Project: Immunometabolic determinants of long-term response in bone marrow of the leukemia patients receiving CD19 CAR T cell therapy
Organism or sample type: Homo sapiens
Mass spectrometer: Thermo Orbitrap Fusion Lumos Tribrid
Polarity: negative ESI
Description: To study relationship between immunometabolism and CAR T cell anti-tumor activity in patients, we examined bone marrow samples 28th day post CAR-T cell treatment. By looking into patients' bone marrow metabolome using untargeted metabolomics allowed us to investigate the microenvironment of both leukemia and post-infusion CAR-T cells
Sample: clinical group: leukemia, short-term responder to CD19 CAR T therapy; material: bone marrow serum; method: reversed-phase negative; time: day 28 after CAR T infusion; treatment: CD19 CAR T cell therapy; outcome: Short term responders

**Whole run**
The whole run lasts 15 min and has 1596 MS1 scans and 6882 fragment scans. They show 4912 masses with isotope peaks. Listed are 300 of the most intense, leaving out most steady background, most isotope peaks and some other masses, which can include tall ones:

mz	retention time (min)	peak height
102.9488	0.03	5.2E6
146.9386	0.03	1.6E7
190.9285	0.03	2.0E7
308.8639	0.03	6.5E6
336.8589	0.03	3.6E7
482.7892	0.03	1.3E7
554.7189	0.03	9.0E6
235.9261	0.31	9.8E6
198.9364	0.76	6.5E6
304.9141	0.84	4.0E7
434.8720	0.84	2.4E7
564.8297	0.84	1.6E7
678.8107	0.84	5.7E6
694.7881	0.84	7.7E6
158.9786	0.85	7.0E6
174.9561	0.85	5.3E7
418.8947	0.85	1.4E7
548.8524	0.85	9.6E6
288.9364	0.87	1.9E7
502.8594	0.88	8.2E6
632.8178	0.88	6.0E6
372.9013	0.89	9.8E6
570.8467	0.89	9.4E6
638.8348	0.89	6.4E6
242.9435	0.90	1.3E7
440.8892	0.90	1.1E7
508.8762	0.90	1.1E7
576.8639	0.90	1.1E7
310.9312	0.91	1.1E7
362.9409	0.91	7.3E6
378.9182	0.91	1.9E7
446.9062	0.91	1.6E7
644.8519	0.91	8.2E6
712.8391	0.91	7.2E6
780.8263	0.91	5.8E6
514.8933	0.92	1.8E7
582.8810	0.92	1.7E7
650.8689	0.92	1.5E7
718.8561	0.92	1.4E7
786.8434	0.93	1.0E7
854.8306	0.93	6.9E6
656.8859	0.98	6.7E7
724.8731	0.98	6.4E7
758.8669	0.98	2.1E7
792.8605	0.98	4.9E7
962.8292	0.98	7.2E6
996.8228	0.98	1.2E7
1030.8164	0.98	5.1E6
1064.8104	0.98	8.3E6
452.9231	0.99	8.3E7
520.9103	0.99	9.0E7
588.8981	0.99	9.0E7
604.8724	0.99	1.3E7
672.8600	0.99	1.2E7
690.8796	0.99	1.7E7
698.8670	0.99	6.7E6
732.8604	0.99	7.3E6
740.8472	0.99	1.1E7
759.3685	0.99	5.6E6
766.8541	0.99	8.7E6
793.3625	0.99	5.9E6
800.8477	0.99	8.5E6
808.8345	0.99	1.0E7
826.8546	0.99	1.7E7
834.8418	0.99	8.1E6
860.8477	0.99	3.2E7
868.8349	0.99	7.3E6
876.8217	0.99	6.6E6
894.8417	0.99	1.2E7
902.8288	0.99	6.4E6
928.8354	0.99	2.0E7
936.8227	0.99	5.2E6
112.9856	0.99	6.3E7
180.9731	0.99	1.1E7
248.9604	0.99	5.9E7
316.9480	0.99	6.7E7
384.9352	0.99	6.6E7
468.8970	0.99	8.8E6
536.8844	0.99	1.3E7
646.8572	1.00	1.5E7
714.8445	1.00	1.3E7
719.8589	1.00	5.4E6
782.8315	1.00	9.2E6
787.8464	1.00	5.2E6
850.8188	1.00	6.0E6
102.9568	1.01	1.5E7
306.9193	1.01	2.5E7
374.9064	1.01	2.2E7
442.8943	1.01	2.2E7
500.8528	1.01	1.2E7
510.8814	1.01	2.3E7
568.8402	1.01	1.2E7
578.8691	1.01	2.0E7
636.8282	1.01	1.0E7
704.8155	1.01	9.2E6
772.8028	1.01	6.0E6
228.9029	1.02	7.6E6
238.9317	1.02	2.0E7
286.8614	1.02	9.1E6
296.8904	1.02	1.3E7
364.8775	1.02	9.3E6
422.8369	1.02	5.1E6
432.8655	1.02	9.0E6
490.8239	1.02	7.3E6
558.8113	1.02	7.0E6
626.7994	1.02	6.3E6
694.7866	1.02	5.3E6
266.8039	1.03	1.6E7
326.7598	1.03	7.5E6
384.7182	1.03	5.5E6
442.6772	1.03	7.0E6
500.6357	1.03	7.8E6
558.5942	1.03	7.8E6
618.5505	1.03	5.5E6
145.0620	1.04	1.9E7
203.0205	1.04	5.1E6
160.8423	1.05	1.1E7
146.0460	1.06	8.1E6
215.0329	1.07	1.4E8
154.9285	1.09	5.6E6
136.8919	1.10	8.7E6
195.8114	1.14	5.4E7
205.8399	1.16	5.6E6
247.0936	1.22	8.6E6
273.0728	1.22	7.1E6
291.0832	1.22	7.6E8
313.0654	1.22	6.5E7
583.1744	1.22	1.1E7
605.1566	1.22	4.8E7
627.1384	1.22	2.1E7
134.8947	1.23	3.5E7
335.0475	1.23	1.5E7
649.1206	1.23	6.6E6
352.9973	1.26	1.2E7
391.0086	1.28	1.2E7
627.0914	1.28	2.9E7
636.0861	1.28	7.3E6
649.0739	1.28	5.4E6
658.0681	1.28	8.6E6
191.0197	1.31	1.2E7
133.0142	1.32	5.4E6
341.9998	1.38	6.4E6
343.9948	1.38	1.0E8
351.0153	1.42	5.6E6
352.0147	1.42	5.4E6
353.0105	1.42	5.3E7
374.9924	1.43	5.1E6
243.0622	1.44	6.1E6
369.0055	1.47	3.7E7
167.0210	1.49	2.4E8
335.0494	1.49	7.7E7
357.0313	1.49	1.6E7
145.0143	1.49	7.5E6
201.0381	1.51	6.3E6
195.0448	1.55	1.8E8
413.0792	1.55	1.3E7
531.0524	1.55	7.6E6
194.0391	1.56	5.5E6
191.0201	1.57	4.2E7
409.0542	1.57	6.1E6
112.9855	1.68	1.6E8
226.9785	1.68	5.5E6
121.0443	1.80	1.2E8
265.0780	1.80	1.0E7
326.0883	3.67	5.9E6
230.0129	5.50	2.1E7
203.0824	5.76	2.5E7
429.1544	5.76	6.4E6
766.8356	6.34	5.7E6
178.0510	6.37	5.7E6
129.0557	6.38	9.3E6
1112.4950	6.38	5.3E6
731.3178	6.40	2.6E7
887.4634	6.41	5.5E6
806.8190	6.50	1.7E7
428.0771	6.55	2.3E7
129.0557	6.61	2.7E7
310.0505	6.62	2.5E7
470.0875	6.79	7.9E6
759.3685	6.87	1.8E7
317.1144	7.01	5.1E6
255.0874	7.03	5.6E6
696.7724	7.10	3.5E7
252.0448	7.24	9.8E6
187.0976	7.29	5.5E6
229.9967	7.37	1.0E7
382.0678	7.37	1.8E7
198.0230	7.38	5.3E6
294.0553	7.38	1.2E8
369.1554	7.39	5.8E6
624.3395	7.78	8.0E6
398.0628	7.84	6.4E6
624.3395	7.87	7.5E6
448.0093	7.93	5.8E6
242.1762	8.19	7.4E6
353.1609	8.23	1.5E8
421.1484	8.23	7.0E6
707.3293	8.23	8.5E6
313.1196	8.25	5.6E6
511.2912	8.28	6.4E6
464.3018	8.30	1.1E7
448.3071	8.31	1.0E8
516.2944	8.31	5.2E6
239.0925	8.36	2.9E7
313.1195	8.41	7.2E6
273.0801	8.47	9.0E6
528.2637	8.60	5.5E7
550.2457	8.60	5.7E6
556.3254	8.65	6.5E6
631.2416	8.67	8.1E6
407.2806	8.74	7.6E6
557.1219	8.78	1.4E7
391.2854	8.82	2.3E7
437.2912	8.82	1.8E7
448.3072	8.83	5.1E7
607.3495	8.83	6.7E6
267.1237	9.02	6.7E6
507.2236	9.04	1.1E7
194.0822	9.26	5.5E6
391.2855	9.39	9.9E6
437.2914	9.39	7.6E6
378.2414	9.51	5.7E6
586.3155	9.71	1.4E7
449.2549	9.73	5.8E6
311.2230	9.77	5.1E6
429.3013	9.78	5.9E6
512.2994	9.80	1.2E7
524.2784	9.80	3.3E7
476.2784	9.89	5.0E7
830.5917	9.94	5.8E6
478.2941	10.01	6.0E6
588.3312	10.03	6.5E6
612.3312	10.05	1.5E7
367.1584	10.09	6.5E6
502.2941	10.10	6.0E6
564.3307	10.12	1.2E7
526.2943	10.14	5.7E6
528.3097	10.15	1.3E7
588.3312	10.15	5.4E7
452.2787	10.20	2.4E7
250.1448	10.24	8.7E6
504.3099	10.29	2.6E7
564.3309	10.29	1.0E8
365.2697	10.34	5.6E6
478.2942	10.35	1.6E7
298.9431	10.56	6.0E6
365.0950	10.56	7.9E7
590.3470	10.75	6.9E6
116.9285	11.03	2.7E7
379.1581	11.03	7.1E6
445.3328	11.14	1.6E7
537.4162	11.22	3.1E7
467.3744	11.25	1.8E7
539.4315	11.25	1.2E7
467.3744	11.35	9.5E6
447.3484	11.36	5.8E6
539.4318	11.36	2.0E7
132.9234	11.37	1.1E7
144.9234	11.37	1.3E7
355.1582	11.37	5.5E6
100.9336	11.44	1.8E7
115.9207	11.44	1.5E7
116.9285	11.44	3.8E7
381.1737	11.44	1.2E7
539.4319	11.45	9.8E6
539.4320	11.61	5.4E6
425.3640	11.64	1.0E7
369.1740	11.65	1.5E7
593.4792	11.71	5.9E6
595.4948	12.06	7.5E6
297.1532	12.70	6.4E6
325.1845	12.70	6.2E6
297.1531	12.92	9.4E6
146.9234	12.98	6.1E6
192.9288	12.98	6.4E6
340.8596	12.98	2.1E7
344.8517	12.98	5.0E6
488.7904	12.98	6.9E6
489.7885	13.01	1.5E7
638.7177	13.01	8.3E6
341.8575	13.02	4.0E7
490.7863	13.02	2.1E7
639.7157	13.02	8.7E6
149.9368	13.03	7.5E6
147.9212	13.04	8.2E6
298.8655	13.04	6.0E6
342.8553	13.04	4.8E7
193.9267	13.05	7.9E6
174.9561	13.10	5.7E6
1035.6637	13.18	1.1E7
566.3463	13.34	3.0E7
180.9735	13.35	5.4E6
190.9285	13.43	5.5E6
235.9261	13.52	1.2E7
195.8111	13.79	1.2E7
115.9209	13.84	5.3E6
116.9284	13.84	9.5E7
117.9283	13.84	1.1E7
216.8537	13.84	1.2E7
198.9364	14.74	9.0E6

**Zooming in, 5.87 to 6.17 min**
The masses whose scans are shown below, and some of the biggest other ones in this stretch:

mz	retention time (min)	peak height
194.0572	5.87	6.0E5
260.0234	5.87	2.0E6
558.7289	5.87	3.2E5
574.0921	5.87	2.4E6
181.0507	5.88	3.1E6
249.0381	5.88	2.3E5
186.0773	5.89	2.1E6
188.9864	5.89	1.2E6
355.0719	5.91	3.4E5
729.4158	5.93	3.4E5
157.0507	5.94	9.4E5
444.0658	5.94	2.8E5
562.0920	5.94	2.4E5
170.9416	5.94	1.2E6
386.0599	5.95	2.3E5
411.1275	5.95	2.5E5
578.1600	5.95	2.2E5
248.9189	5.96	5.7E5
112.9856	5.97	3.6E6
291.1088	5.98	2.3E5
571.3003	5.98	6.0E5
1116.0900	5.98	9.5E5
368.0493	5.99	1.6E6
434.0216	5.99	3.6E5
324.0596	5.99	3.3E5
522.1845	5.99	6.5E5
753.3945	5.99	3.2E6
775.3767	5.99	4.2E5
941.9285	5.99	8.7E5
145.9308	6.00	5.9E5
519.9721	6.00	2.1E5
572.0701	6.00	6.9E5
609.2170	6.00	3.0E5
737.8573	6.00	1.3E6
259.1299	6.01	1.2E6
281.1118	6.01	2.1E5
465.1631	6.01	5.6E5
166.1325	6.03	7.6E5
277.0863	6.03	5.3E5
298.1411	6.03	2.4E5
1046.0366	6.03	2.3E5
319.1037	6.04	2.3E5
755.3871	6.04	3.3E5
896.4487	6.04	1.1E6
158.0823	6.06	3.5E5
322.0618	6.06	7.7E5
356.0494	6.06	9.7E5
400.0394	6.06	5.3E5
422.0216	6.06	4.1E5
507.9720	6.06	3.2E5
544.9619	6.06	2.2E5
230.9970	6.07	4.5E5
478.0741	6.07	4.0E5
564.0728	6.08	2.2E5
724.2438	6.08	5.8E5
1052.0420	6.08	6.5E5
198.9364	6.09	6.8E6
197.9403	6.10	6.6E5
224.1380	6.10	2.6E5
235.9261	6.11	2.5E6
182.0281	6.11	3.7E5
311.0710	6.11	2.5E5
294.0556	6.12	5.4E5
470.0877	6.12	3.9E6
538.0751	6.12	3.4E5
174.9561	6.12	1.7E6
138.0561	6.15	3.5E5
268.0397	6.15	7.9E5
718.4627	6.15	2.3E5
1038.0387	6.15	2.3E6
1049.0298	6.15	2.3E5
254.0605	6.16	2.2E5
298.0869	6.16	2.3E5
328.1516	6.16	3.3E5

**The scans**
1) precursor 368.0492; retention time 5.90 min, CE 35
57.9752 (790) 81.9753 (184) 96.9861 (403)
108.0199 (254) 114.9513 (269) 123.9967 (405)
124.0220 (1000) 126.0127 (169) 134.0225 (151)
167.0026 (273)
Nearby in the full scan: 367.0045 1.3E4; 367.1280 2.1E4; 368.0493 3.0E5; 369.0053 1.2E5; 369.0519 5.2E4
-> Ion C13H14N5O4S2-, likely [M-H]- of C13H15N5O4S2; structure open. Likely class: Lactams.
Fragment ions: 57.9752 CNS-; 81.9753 C3NS-; 96.9861 C3HN2S-; 108.0199 C4H2N3O-; 114.9513 H3O3S2-; 123.9967 C4H2N3S-; 124.0220 C6H6NS-; 126.0127 C4H4N3S-; 167.0026 C5H3N4OS-
Structure candidates for C13H15N5O4S2 [M-H]-, most likely first: CC1OC(=O)C2=C1CSC(CNC(=O)C(=NO)c1csc(N)n1)N2, p=43%; CC=C1CSC(CNC(=O)C(=NO)c2csc(N)n2)N=C1C(=O)O (in silico), p=3%; not listed, p=54%

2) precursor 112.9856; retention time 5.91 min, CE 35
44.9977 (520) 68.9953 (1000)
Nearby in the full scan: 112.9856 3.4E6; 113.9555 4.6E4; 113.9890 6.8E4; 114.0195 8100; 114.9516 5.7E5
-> [M-H]- of C2HF3O2, probably Trifluoroacetic acid, O=C(O)C(F)(F)F.
Fragment ions: 68.9953 CF3- (CO2 lost)
Structure candidates for C2HF3O2 [M-H]-, most likely first: Trifluoroacetic acid, O=C(O)C(F)(F)F, p=81%; not listed, p=19%

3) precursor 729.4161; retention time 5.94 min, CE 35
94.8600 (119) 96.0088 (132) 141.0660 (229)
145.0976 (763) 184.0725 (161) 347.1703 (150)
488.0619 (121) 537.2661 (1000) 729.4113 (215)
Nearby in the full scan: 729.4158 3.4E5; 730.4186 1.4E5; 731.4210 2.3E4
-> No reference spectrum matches. No confident formula.

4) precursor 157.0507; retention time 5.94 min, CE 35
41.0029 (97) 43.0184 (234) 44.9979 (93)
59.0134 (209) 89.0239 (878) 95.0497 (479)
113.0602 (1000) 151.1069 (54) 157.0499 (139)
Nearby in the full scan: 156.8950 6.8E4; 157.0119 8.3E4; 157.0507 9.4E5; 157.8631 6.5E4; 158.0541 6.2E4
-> Ion C7H9O4-, likely [M-H]- of C7H10O4; structure open.
Fragment ions: 41.0029 C2HO-; 43.0184 C2H3O-; 44.9979 CHO2-; 59.0134 C2H3O2- (C5H6O2 lost); 89.0239 C3H5O3- (C4H4O lost); 95.0497 C6H7O- (CH2O3 lost); 113.0602 C6H9O2- (CO2 lost); 157.0499 C7H9O4- (precursor)

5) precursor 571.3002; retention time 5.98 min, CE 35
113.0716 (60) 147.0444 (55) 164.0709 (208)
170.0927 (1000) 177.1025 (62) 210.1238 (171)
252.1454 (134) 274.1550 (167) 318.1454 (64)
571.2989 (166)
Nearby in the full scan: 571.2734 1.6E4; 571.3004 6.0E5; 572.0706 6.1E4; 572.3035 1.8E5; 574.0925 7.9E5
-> [M-H]- of C27H40N8O6; a weak lead is NC(N)=NCCCC(N)C(=O)N1CCCC1C(=O)N1CCCC1C(=O)NCC(=O)NC(Cc1ccccc1)C(=O)O or something close to it. Likely class: Polypeptides.
Fragment ions: 113.0716 C5H9N2O-; 147.0444 C9H7O2-; 164.0709 C9H10NO2-; 170.0927 C7H12N3O2-; 177.1025 C10H13N2O-; 210.1238 C10H16N3O2-; 252.1454 C11H18N5O2-; 274.1550 C15H20N3O2-; 318.1454 C17H16N7-; 571.2989 C27H39N8O6- (precursor)
Structure candidates for C27H40N8O6 [M-H]-, most likely first: NC(N)=NCCCC(N)C(=O)N1CCCC1C(=O)N1CCCC1C(=O)NCC(=O)NC(Cc1ccccc1)C(=O)O, p=18%; NC(N)=NCCCC(NC(=O)C1CCCN1)C(=O)N1CCCC1C(=O)NCC(=O)NC(Cc1ccccc1)C(=O)O (in silico), p=3%; not listed, p=79%

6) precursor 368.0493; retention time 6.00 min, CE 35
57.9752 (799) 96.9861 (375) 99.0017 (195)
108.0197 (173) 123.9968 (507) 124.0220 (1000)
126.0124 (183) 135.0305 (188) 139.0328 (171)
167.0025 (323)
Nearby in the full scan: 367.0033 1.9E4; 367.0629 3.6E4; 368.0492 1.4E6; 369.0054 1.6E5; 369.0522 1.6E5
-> Ion C13H14N5O4S2-, likely [M-H]- of C13H15N5O4S2; structure open.
Fragment ions: 57.9752 CNS-; 96.9861 C3HN2S-; 99.0017 C3H3N2S-; 108.0197 C4H2N3O-; 123.9968 C4H2N3S-; 124.0220 C6H6NS-; 126.0124 C4H4N3S-; 139.0328 C6H7N2S-; 167.0025 C5H3N4OS-
Structure candidates for C13H15N5O4S2 [M-H]-, most likely first: CC1OC(=O)C2=C1CSC(CNC(=O)C(=NO)c1csc(N)n1)N2, p=15%; not listed, p=85%

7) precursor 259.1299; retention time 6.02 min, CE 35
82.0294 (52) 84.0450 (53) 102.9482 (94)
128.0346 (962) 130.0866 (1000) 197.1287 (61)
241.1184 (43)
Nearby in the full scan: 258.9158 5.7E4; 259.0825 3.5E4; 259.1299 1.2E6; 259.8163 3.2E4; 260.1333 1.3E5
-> C11H20N2O5, seen as [M-H]-. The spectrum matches gamma-Glutamylleucine, CC(C)CC(N=C(O)CCC(N)C(=O)O)C(=O)O (MSI level 2). Stereochemistry is not determined. Compound class: Carboxylic acids and derivatives.
Fragment ions: 82.0294 C4H4NO-; 128.0346 C5H6NO3-; 130.0866 C6H12NO2-; 197.1287 C10H17N2O2- (CH2O3 lost); 241.1184 C11H17N2O4- (H2O lost)

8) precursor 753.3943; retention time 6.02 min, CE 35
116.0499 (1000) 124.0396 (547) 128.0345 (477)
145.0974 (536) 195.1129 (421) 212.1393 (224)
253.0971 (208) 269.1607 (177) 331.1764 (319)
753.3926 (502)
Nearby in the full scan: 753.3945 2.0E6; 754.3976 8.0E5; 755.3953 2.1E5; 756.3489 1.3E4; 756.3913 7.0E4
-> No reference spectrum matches. No confident formula.

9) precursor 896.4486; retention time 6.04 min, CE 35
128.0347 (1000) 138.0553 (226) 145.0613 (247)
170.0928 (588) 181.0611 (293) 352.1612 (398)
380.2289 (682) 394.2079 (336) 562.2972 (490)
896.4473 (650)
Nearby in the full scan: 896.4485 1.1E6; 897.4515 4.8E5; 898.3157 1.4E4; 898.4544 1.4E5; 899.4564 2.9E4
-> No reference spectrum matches. No confident formula.

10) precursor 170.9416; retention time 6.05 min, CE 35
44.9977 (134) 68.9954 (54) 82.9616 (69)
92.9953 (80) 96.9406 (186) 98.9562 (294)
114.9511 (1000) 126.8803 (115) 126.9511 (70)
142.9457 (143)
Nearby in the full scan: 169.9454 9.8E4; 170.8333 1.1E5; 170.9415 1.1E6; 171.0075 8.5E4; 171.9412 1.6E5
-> Likely inorganic or metal-containing ion.

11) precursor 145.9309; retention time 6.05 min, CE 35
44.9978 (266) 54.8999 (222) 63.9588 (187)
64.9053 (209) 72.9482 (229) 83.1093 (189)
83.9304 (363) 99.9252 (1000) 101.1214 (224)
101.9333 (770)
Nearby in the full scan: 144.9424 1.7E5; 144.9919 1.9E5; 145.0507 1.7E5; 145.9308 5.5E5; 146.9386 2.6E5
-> Likely inorganic or metal-containing ion.

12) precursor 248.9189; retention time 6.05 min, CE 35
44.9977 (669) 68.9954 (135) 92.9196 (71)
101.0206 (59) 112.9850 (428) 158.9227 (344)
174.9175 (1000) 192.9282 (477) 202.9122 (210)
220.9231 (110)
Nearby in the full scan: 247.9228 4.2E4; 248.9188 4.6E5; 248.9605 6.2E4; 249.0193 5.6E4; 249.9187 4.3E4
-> Likely inorganic or metal-containing ion.

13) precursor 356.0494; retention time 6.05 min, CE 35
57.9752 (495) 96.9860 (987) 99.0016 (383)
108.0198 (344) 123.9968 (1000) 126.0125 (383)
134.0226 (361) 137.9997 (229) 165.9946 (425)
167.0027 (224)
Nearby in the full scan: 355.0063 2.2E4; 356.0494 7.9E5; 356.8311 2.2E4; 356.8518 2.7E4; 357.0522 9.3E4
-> Ion formula probably C12H14N5O4S2-.
Fragment ions: 57.9752 CNS-; 96.9860 C3HN2S-; 99.0016 C3H3N2S-; 108.0198 C4H2N3O-; 123.9968 C4H2N3S-; 126.0125 C4H4N3S-; 137.9997 C4H2N4S-•; 167.0027 C5H3N4OS-

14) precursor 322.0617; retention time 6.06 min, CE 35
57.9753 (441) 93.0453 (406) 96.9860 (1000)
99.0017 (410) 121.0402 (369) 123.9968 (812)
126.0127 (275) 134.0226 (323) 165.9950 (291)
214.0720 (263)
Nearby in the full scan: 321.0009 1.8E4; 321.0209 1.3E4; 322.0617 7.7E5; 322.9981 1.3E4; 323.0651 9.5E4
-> Ion formula probably C12H12N5O4S-.
Fragment ions: 57.9753 CNS-; 93.0453 C5H5N2-; 96.9860 C3HN2S-; 99.0017 C3H3N2S-; 121.0402 C6H5N2O-; 123.9968 C4H2N3S-; 126.0127 C4H4N3S-; 214.0720 C10H8N5O-

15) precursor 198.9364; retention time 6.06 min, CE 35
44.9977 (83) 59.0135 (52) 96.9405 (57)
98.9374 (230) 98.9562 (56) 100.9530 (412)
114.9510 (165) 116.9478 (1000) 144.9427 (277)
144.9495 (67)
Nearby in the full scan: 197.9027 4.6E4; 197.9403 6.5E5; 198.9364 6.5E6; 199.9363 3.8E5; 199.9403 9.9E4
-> Likely inorganic or metal-containing ion.

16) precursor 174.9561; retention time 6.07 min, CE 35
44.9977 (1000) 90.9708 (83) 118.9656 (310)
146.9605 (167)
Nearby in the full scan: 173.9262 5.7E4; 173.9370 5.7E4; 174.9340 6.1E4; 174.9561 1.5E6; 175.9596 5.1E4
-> Likely inorganic or metal-containing ion.

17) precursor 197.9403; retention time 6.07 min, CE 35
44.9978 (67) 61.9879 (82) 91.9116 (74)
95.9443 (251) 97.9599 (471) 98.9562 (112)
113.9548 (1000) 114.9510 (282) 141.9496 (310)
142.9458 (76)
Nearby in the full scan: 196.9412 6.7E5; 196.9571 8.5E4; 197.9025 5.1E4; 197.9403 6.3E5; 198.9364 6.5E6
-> Likely inorganic or metal-containing ion.

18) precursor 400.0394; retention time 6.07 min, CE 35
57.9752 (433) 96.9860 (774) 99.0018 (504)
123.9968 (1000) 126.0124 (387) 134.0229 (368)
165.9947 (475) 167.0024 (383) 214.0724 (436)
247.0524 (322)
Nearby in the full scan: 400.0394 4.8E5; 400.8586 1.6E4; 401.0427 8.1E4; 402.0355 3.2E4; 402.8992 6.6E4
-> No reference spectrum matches. No confident formula.

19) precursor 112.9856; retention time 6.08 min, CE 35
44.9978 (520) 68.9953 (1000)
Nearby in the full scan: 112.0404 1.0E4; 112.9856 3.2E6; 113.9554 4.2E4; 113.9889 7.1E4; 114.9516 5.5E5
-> [M-H]- of C2HF3O2, probably Trifluoroacetic acid, O=C(O)C(F)(F)F. Likely class: Carboxylic acids and derivatives.
Fragment ions: 68.9953 CF3- (CO2 lost)
Structure candidates for C2HF3O2 [M-H]-, most likely first: Trifluoroacetic acid, O=C(O)C(F)(F)F, p=81%; not listed, p=19%

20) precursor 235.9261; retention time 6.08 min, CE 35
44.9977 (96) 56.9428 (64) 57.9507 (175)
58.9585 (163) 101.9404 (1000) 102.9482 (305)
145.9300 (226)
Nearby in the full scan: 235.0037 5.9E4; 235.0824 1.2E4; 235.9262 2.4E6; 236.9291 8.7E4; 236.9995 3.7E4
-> Likely inorganic or metal-containing ion.

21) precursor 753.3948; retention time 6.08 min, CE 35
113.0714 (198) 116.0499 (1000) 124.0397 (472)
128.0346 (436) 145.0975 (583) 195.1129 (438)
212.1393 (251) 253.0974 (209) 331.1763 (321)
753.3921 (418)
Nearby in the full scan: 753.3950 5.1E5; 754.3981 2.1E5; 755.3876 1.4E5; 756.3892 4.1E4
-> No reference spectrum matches. No confident formula.

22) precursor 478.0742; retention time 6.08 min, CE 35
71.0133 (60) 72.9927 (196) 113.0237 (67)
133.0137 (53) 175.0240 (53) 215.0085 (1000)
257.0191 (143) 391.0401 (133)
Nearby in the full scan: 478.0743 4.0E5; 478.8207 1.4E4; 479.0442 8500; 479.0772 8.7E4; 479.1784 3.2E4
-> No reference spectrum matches. No confident formula.

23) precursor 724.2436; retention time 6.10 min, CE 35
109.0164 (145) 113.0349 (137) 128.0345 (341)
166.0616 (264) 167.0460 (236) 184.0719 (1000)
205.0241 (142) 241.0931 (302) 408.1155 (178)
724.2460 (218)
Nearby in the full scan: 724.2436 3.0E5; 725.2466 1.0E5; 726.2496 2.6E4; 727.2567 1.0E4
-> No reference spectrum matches. No confident formula.

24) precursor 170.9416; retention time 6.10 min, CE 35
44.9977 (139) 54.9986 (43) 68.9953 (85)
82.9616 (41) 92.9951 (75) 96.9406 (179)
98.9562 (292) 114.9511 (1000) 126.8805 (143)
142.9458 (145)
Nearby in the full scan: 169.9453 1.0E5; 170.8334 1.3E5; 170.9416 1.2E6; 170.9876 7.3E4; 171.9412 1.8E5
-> Likely inorganic or metal-containing ion.

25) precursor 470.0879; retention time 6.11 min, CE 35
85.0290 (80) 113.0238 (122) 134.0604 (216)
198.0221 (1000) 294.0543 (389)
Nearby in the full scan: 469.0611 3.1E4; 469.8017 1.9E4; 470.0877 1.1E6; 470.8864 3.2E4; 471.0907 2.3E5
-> Ion C18H20N3O10S-, likely [M-H]- of C18H21N3O10S; structure open. Likely class: Organooxygen compounds.
Fragment ions: 85.0290 C4H5O2-; 113.0238 C5H5O3-; 134.0604 C8H8NO-; 198.0221 C8H8NO3S-; 294.0543 C12H12N3O4S-
Structure candidates for C18H21N3O10S [M-H]-, most likely first: CC(=O)Nc1ccc(S(=O)(=O)N(c2cc(C)on2)C2OC(C(=O)O)C(O)C(O)C2O)cc1 (in silico), p=12%; not listed, p=88%

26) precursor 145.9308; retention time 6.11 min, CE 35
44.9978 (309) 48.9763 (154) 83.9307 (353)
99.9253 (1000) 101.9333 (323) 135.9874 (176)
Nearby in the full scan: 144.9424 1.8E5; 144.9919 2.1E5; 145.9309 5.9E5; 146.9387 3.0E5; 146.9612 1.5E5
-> Likely inorganic or metal-containing ion.

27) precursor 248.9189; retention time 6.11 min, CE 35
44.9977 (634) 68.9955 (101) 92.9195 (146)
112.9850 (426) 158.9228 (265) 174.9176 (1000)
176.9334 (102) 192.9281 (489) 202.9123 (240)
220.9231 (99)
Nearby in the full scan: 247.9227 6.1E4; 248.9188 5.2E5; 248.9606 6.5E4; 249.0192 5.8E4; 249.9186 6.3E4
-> Likely inorganic or metal-containing ion.

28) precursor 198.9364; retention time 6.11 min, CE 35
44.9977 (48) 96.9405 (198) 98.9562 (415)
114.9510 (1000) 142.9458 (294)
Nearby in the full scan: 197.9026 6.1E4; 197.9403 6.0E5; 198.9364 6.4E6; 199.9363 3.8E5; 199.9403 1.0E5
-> Likely inorganic or metal-containing ion.

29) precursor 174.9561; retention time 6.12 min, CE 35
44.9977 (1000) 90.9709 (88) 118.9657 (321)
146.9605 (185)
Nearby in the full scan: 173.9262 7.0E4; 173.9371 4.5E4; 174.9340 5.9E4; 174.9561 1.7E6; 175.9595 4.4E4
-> Likely inorganic or metal-containing ion.

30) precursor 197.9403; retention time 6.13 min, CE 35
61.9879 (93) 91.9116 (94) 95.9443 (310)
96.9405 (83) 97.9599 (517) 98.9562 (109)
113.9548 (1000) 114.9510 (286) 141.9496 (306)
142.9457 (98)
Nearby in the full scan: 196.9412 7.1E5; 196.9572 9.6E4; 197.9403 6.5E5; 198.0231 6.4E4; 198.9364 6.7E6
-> Likely inorganic or metal-containing ion.

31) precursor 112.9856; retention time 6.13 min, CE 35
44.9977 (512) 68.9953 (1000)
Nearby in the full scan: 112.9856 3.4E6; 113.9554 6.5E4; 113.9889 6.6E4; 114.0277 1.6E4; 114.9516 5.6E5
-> [M-H]- of C2HF3O2, probably Trifluoroacetic acid, O=C(O)C(F)(F)F. Likely class: Carboxylic acids and derivatives.
Fragment ions: 68.9953 CF3- (CO2 lost)
Structure candidates for C2HF3O2 [M-H]-, most likely first: Trifluoroacetic acid, O=C(O)C(F)(F)F, p=81%; not listed, p=19%

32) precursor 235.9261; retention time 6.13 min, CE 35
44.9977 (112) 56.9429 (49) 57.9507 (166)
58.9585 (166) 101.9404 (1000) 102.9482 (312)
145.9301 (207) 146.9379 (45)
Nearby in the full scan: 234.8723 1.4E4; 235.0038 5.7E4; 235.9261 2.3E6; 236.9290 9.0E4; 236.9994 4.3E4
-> Likely inorganic or metal-containing ion.

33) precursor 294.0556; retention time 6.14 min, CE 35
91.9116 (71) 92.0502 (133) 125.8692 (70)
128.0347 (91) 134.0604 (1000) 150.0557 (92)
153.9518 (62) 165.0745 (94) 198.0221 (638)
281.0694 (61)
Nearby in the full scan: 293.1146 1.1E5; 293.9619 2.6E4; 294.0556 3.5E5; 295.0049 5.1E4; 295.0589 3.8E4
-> Ion formula C12H12N3O4S-; adduct and structure open. Likely class: Benzene and substituted derivatives.
Fragment ions: 92.0502 C6H6N-; 128.0347 C5H6NO3-; 134.0604 C8H8NO-; 150.0557 C8H8NO2-; 198.0221 C8H8NO3S- (C4H4N2O lost)

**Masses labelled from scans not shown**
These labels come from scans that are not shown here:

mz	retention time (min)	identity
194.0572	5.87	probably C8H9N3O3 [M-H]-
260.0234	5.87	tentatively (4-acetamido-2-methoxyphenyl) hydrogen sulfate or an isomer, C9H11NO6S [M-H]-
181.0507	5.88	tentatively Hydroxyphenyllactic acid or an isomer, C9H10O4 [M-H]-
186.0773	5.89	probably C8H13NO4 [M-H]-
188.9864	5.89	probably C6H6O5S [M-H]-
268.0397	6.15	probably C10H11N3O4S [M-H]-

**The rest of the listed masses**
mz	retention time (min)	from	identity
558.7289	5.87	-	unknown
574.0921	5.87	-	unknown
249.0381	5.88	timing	probably [M-H+HCOONa]- of the molecule that gives 181.0507 (tentatively Hydroxyphenyllactic acid or an isomer)
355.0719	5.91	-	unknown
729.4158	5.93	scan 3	unknown
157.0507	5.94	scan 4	probably C7H10O4 [M-H]-
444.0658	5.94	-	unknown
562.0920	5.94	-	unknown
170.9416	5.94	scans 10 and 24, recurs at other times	probably an inorganic or metal-containing ion (perhaps background, or a peak's tail)
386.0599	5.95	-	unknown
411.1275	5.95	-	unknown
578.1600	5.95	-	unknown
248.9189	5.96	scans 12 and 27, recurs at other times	probably an inorganic or metal-containing ion (perhaps background, or a peak's tail)
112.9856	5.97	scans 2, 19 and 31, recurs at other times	likely Trifluoroacetic acid, C2HF3O2 [M-H]-, usually a lab contaminant (perhaps background, or a peak's tail)
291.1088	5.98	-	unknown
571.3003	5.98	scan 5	tentatively NC(N)=NCCCC(N)C(=O)N1CCCC1C(=O)N1CCCC1C(=O)NCC(=O)NC(Cc1ccccc1)C(=O)O or an isomer, C27H40N8O6 [M-H]-
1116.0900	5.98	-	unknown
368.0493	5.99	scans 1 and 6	probably C13H15N5O4S2 [M-H]-
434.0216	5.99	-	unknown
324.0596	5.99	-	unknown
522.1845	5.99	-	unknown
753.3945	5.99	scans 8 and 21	unknown
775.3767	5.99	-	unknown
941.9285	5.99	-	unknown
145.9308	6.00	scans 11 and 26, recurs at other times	probably an inorganic or metal-containing ion (perhaps background, or a peak's tail)
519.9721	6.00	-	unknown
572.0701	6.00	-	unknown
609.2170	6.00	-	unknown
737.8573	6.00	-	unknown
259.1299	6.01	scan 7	putatively gamma-Glutamylleucine or an isomer, C11H20N2O5 [M-H]-
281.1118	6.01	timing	probably [M+Na-2H]- of the molecule that gives 259.1299 (putatively gamma-Glutamylleucine or an isomer)
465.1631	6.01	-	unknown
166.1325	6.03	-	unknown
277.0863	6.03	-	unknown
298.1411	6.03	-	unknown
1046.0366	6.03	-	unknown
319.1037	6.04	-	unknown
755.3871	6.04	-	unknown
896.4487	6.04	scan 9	unknown
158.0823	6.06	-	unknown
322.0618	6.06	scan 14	tentatively C12H12N5O4S-
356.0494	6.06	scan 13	tentatively C12H14N5O4S2-
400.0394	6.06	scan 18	unknown
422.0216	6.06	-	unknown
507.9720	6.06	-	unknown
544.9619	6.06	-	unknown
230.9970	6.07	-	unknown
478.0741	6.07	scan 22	unknown
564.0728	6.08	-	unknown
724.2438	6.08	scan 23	unknown
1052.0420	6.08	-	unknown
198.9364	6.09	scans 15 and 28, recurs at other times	probably an inorganic or metal-containing ion (perhaps background, or a peak's tail)
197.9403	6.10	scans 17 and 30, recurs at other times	probably an inorganic or metal-containing ion (perhaps background, or a peak's tail)
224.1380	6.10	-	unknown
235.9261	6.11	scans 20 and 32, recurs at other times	probably an inorganic or metal-containing ion (perhaps background, or a peak's tail)
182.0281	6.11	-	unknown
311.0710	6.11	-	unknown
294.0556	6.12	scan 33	C12H12N3O4S-
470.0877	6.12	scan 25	probably C18H21N3O10S [M-H]-
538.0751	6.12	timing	probably [M-H+HCOONa]- of the molecule that gives 470.0877 (C18H21N3O10S)
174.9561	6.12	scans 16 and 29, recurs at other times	probably an inorganic or metal-containing ion (perhaps background, or a peak's tail)
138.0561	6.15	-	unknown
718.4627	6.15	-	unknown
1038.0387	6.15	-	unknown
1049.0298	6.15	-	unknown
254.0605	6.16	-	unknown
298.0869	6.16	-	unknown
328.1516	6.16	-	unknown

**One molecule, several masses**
- At 5.88 min, 2 masses probably come from one molecule, tentatively Hydroxyphenyllactic acid or an isomer (C9H10O4): 181.0507 [M-H]- and 249.0381 [M-H+HCOONa]-.
- At 6.01 min, 2 masses probably come from one molecule, putatively gamma-Glutamylleucine or an isomer (C11H20N2O5): 259.1299 [M-H]- and 281.1118 [M+Na-2H]-.
- At 6.12 min, 2 masses probably come from one molecule, C18H21N3O10S: 470.0877 [M-H]- and 538.0751 [M-H+HCOONa]-.